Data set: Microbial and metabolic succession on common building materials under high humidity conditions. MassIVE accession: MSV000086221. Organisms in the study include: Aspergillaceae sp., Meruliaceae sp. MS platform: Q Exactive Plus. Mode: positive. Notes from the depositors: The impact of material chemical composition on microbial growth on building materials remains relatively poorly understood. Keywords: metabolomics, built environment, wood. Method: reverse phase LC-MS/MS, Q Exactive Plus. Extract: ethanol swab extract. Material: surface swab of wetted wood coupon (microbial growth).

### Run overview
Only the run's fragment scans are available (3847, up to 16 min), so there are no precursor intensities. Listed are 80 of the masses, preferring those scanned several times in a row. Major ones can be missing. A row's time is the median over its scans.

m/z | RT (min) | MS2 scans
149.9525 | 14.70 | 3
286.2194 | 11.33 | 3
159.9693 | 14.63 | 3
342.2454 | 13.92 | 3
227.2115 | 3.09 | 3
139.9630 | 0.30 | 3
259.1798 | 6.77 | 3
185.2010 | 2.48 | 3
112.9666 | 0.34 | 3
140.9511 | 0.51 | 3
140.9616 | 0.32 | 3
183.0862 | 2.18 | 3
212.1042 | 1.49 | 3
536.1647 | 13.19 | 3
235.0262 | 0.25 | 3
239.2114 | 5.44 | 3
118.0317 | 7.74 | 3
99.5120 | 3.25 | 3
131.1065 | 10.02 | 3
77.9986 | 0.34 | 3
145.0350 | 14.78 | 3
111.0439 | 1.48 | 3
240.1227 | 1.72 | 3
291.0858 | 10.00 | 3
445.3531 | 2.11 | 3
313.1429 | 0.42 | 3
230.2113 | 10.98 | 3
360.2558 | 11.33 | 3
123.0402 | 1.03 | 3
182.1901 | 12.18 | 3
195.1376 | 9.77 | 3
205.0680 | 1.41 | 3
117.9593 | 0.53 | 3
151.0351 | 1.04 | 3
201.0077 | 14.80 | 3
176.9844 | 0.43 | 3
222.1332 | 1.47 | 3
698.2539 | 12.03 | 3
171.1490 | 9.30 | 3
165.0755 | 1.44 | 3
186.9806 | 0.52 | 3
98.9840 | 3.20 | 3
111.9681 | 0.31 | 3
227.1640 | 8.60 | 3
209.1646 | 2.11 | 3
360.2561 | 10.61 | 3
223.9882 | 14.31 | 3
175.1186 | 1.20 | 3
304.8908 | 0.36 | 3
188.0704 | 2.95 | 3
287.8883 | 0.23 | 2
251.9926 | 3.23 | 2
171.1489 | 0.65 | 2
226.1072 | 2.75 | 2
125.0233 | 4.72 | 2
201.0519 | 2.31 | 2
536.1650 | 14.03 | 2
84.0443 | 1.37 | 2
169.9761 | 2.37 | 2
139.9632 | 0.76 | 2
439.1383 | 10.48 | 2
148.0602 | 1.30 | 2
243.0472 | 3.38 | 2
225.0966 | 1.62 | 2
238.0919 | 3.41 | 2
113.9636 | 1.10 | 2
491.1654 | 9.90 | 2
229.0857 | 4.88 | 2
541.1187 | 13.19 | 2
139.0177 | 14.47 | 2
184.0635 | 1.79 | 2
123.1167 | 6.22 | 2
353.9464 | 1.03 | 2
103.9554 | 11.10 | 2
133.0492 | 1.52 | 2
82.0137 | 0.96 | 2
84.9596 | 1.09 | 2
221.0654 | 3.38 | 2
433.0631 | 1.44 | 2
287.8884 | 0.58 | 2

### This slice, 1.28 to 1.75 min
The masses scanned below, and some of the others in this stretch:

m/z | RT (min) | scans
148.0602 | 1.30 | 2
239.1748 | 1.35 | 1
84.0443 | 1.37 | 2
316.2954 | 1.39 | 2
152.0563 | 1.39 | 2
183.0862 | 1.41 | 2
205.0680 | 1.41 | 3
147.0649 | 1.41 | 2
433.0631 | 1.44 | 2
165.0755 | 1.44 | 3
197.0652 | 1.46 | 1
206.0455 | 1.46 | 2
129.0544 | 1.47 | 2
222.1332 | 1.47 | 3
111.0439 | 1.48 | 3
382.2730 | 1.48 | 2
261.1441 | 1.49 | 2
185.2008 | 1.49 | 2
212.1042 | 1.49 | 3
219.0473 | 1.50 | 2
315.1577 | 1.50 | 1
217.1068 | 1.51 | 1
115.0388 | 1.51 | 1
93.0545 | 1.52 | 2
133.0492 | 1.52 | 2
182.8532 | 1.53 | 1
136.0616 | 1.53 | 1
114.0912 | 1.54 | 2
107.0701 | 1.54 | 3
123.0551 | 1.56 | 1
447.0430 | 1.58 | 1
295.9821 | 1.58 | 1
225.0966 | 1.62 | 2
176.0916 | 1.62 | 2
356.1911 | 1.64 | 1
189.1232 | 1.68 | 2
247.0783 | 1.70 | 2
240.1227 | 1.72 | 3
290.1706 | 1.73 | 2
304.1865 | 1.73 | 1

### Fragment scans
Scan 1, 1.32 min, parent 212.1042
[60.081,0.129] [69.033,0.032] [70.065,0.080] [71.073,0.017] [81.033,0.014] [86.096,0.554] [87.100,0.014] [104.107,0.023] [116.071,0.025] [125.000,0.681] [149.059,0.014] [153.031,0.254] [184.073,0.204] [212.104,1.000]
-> [M]+ of C7H19NO4P, probably 2-[ethoxy(hydroxy)phosphoryl]oxyethyl-trimethylazanium, CCOP(=O)(O)OCC[N+](C)(C)C. (p = 0.79).
Annotated peaks: 212.104 = precursor; 184.073 = C5H15NO4P+ phosphocholine head group; 153.031 = C4H10O4P+ (*CCOP(=O)(O)OCC); 125.000 = C2H6O4P+ (loss of C5H13N); 86.096 = C5H12N+; 70.065 = C4H8N+; 69.033 = C4H5O+; 60.081 = C3H10N+ protonated trimethylamine
Ranked candidates for C7H19NO4P [M]+: 2-[ethoxy(hydroxy)phosphoryl]oxyethyl-trimethylazanium, CCOP(=O)(O)OCC[N+](C)(C)C 0.79; other 0.21

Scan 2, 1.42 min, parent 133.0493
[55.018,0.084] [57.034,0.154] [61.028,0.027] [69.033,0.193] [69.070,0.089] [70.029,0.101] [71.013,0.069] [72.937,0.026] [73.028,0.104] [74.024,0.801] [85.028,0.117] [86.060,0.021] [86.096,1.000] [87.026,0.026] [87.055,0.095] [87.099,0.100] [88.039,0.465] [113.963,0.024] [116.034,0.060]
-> Precursor loses C2H4O2 to 73.028, CH2O2 + H2O to 69.033. By mass alone: 88.039 C3H6NO2+, 87.055 C3H7N2O+, 85.028 C4H5O2+, 74.024 C2H4NO2+, 73.028 C3H5O2+, 71.013 C3H3O2+, 70.029 C3H4NO+, 69.033 C4H5O+, 57.034 C3H5O+, 55.018 C3H3O+.

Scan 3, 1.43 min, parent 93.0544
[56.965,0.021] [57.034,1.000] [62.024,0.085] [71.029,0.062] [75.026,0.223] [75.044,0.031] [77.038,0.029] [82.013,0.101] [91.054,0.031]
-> Tentatively Glycerol, OCC(O)CO (C3H8O3, [M+H]+). (p = 0.63). Class: Organooxygen compounds. This scan alone may not settle the call.
Annotated peaks: 57.034 = C3H5O+ (loss of 2 H2O)
Ranked candidates for C3H8O3 [M+H]+: Glycerol, OCC(O)CO 0.63; propane-1,1,2-triol, CC(O)C(O)O 0.07; propane-1,2,2-triol, CC(O)(O)CO 0.03; other 0.27

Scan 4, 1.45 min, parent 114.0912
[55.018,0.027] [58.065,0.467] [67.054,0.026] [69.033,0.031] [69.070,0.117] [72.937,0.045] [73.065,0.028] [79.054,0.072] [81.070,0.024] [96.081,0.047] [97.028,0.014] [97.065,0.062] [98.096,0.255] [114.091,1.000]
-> Composition C6H12NO+; not identified further. (p = 1.00).
Annotated peaks: 114.091 = precursor; 97.065 = C6H9O+ (loss of NH3); 96.081 = C6H10N+ (loss of H2O); 79.054 = C6H7+ (loss of H2O + NH3); 73.065 = C4H9O+ (loss of C2H3N); 69.070 = C5H9+ (loss of CH3NO); 69.033 = C4H5O+ (loss of C2H7N); 67.054 = C5H7+ (loss of CH5NO); 58.065 = C3H8N+ (loss of C3H4O); 55.018 = C3H3O+ (loss of C3H9N)

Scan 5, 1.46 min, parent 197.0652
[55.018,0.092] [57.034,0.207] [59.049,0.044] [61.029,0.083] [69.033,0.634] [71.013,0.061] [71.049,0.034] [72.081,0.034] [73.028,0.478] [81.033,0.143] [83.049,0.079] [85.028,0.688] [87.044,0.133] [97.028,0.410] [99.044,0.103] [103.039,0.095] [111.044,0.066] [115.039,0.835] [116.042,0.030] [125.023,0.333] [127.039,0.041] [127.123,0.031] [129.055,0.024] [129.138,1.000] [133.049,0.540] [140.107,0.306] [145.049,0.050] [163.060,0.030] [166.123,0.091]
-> [M+H]+ of C6H12O7; probably Gluconic acid, O=C(O)C(O)C(O)C(O)C(O)CO or a near isomer. (p = 0.80). Class: Organooxygen compounds.
Annotated peaks: 133.049 = C5H9O4+ (loss of CH2O2 + H2O); 125.023 = C6H5O3+; 115.039 = C5H7O3+; 103.039 = C4H7O3+ (loss of C2H6O4); 99.044 = C5H7O2+; 97.028 = C5H5O2+; 87.044 = C4H7O2+; 85.028 = C4H5O2+; 83.049 = C5H7O+; 81.033 = C5H5O+; 73.028 = C3H5O2+; 71.013 = C3H3O2+; 69.033 = C4H5O+; 61.029 = C2H5O2+; 59.049 = C3H7O+; 57.034 = C3H5O+; 55.018 = C3H3O+

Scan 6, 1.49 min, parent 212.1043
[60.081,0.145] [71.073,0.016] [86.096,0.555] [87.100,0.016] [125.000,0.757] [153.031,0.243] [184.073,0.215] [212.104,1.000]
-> [M]+ of C7H19NO4P, probably 2-[ethoxy(hydroxy)phosphoryl]oxyethyl-trimethylazanium, CCOP(=O)(O)OCC[N+](C)(C)C. (p = 0.79).
Annotated peaks: 212.104 = precursor; 184.073 = C5H15NO4P+ phosphocholine head group; 153.031 = C4H10O4P+ (*CCOP(=O)(O)OCC); 125.000 = C2H6O4P+ (loss of C5H13N); 86.096 = C5H12N+; 60.081 = C3H10N+ protonated trimethylamine
Ranked candidates for C7H19NO4P [M]+: 2-[ethoxy(hydroxy)phosphoryl]oxyethyl-trimethylazanium, CCOP(=O)(O)OCC[N+](C)(C)C 0.79; other 0.21

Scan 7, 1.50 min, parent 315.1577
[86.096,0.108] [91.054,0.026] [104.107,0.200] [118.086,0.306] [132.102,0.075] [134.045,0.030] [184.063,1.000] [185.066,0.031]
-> By mass alone: 132.102 C6H14NO2+, 118.086 C5H12NO2+, 104.107 C5H14NO+, 86.096 C5H12N+. Commonly read as 104.107 (choline), though other structures fit.

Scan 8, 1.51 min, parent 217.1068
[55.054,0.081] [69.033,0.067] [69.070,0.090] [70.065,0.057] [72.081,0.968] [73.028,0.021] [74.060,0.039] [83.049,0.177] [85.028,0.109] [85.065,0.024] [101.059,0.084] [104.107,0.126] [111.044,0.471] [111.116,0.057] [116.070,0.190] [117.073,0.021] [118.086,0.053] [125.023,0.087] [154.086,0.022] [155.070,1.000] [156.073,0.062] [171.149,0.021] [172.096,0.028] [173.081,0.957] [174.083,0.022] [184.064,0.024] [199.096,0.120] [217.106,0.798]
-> Likely formula C10H16O5 ([M+H]+, ion C10H17O5+). (p = 0.72).
Annotated peaks: 217.106 = precursor; 199.096 = C10H15O4+ (loss of H2O); 173.081 = C8H13O4+ (loss of C2H4O); 155.070 = C8H11O3+ (loss of C2H6O2); 111.116 = C8H15+; 111.044 = C6H7O2+; 101.059 = C5H9O2+; 85.028 = C4H5O2+; 83.049 = C5H7O+; 69.070 = C5H9+; 69.033 = C4H5O+; 55.054 = C4H7+

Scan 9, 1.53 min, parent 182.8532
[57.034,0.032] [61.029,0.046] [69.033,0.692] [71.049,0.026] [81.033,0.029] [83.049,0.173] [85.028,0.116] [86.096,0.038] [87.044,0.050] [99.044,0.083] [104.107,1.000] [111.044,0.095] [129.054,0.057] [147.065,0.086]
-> No confident match or formula.

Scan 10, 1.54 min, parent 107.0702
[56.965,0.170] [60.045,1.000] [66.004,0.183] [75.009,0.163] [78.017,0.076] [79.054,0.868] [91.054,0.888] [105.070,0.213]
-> Likely formula C4H10O3 ([M+H]+, ion C4H11O3+). Some main peaks are unassigned, so the spectrum may be mixed.

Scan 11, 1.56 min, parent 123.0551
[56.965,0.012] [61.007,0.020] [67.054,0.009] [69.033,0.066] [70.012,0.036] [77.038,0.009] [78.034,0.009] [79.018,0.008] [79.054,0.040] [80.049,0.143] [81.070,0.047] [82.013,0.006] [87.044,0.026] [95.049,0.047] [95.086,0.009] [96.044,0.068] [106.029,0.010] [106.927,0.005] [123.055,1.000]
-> Tentatively Nicotinamide, NC(=O)c1cccnc1 (C6H6N2O, [M+H]+). (p = 0.70). Class: Pyridines and derivatives.
Annotated peaks: 123.055 = precursor; 106.029 = C6H4NO+ (loss of NH3); 96.044 = C5H6NO+ (loss of HCN); 80.049 = C5H6N+ (loss of HNCO); 79.018 = C5H3O+ (loss of CH4N2); 78.034 = C5H4N+ (loss of CH3NO); 69.033 = C4H5O+ (loss of C2H2N2); 67.054 = C5H7+ (loss of CN2O)
Ranked candidates for C6H6N2O [M+H]+: Nicotinamide, NC(=O)c1cccnc1 0.70; Isonicotinamide, NC(=O)c1ccncc1 0.17; other 0.13

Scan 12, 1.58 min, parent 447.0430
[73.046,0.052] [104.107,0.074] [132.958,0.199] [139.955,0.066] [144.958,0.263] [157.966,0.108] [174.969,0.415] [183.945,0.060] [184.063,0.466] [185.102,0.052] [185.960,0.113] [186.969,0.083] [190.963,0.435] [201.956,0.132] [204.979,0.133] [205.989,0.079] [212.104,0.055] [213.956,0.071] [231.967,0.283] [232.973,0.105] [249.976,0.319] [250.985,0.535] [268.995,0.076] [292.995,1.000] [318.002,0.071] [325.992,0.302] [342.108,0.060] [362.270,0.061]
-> Likely inorganic or metal-containing ion. (p = 0.80)

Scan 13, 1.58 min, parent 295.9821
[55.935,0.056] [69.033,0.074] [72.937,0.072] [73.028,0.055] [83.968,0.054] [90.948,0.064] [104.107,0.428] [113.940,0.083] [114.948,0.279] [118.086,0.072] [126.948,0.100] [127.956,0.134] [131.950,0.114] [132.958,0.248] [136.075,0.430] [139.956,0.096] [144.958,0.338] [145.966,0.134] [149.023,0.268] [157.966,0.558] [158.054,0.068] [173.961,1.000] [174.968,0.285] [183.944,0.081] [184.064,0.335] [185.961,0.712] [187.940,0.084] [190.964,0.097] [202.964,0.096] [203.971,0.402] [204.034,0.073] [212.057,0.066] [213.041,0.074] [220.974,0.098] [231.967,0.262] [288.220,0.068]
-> Likely inorganic or metal-containing ion. (p = 0.65)

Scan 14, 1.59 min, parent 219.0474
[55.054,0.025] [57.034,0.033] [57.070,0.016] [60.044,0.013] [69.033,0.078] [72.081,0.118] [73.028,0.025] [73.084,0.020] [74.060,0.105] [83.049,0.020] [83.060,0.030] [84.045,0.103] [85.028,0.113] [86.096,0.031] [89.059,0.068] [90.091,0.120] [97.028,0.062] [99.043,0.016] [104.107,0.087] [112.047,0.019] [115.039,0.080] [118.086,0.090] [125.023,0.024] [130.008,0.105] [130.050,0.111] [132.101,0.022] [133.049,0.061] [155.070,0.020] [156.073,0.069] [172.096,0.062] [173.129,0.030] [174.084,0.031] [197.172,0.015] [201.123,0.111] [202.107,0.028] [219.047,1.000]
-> Elutes with scan 5, and the two masses fit one molecule, C6H12O7, as [M+H]+ there and [M+Na]+ here. Without that clue: By mass alone: 133.049 C5H9O4+, 89.059 C4H9O2+, 84.045 C4H6NO+, 83.060 C4H7N2+, 73.028 C3H5O2+, 69.033 C4H5O+, 60.044 C2H6NO+, 57.034 C3H5O+, 55.054 C4H7+. Commonly read as 89.059 (polyethylene glycol unit), 84.045 (glutamate or glutamine fragment), though other structures fit.

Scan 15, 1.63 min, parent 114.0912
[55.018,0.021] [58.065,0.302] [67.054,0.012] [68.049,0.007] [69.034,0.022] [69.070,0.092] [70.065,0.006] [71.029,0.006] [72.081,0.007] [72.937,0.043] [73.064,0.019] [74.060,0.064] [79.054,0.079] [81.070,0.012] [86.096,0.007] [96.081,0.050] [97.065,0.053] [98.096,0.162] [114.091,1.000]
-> Composition C6H12NO+; not identified further. (p = 1.00).
Annotated peaks: 114.091 = precursor; 97.065 = C6H9O+ (loss of NH3); 96.081 = C6H10N+ (loss of H2O); 79.054 = C6H7+ (loss of H2O + NH3); 74.060 = C3H8NO+ (loss of C3H4); 73.064 = C4H9O+ (loss of C2H3N); 69.070 = C5H9+ (loss of CH3NO); 69.034 = C4H5O+ (loss of C2H7N); 67.054 = C5H7+ (loss of CH5NO); 58.065 = C3H8N+ (loss of C3H4O); 55.018 = C3H3O+ (loss of C3H9N)

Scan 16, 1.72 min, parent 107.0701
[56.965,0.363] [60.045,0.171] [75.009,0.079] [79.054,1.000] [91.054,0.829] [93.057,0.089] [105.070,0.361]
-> Composition C4H11O3+; not identified further. Some main peaks are unassigned, so the spectrum may be mixed.

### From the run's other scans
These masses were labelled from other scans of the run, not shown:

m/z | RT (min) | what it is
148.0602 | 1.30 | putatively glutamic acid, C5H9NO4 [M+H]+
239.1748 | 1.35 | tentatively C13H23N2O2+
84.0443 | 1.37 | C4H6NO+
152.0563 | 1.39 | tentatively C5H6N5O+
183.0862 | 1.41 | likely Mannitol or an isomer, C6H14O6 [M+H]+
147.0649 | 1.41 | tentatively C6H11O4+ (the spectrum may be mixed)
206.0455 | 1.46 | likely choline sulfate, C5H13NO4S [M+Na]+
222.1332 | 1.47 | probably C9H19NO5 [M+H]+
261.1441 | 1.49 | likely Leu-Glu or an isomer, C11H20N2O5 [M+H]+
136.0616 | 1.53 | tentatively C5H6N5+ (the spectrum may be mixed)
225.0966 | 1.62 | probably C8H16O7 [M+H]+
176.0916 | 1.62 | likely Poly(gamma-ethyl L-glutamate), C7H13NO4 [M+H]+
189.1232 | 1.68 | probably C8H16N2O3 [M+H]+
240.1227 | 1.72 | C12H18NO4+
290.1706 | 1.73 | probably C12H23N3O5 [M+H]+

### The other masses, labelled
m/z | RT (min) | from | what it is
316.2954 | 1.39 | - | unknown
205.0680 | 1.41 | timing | probably [M+Na]+ of the molecule that gives 183.0862 (likely Mannitol or an isomer)
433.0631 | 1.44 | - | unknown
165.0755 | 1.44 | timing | probably [M+H-H2O]+ of the molecule that gives 183.0862 (likely Mannitol or an isomer)
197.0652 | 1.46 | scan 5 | likely Gluconic acid or an isomer, C6H12O7 [M+H]+
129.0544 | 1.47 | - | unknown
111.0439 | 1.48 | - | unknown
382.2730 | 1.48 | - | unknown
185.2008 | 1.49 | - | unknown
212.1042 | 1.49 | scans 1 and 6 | likely 2-[ethoxy(hydroxy)phosphoryl]oxyethyl-trimethylazanium, C7H19NO4P [M]+
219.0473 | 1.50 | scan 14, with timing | probably [M+Na]+ of the molecule that gives 197.0652 (likely Gluconic acid or an isomer)
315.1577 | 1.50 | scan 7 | unknown
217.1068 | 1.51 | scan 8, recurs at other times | probably C10H16O5 [M+H]+ (perhaps background, or a peak's tail)
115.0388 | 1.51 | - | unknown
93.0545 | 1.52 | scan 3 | tentatively Glycerol, C3H8O3 [M+H]+
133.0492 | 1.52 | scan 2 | unknown
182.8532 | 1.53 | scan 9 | unknown
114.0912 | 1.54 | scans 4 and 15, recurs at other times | C6H12NO+ (perhaps background, or a peak's tail)
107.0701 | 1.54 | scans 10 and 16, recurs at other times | probably C4H10O3 [M+H]+ (the spectrum may be mixed) (perhaps background, or a peak's tail)
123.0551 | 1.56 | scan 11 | tentatively Nicotinamide, C6H6N2O [M+H]+
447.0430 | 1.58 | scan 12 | probably an inorganic or metal-containing ion
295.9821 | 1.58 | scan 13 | probably an inorganic or metal-containing ion
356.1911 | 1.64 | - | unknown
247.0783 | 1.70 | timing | probably [M+Na]+ of the molecule that gives 225.0966 (C8H16O7)
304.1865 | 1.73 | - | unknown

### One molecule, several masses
- At 1.41 min, 3 masses probably come from one molecule, likely Mannitol or an isomer (C6H14O6): 183.0862 [M+H]+, 205.0680 [M+Na]+ and 165.0755 [M+H-H2O]+.
- At 1.46 min, 2 masses probably come from one molecule, likely Gluconic acid or an isomer (C6H12O7): 197.0652 [M+H]+ and 219.0473 [M+Na]+.
- At 1.62 min, 2 masses probably come from one molecule, C8H16O7: 225.0966 [M+H]+ and 247.0783 [M+Na]+.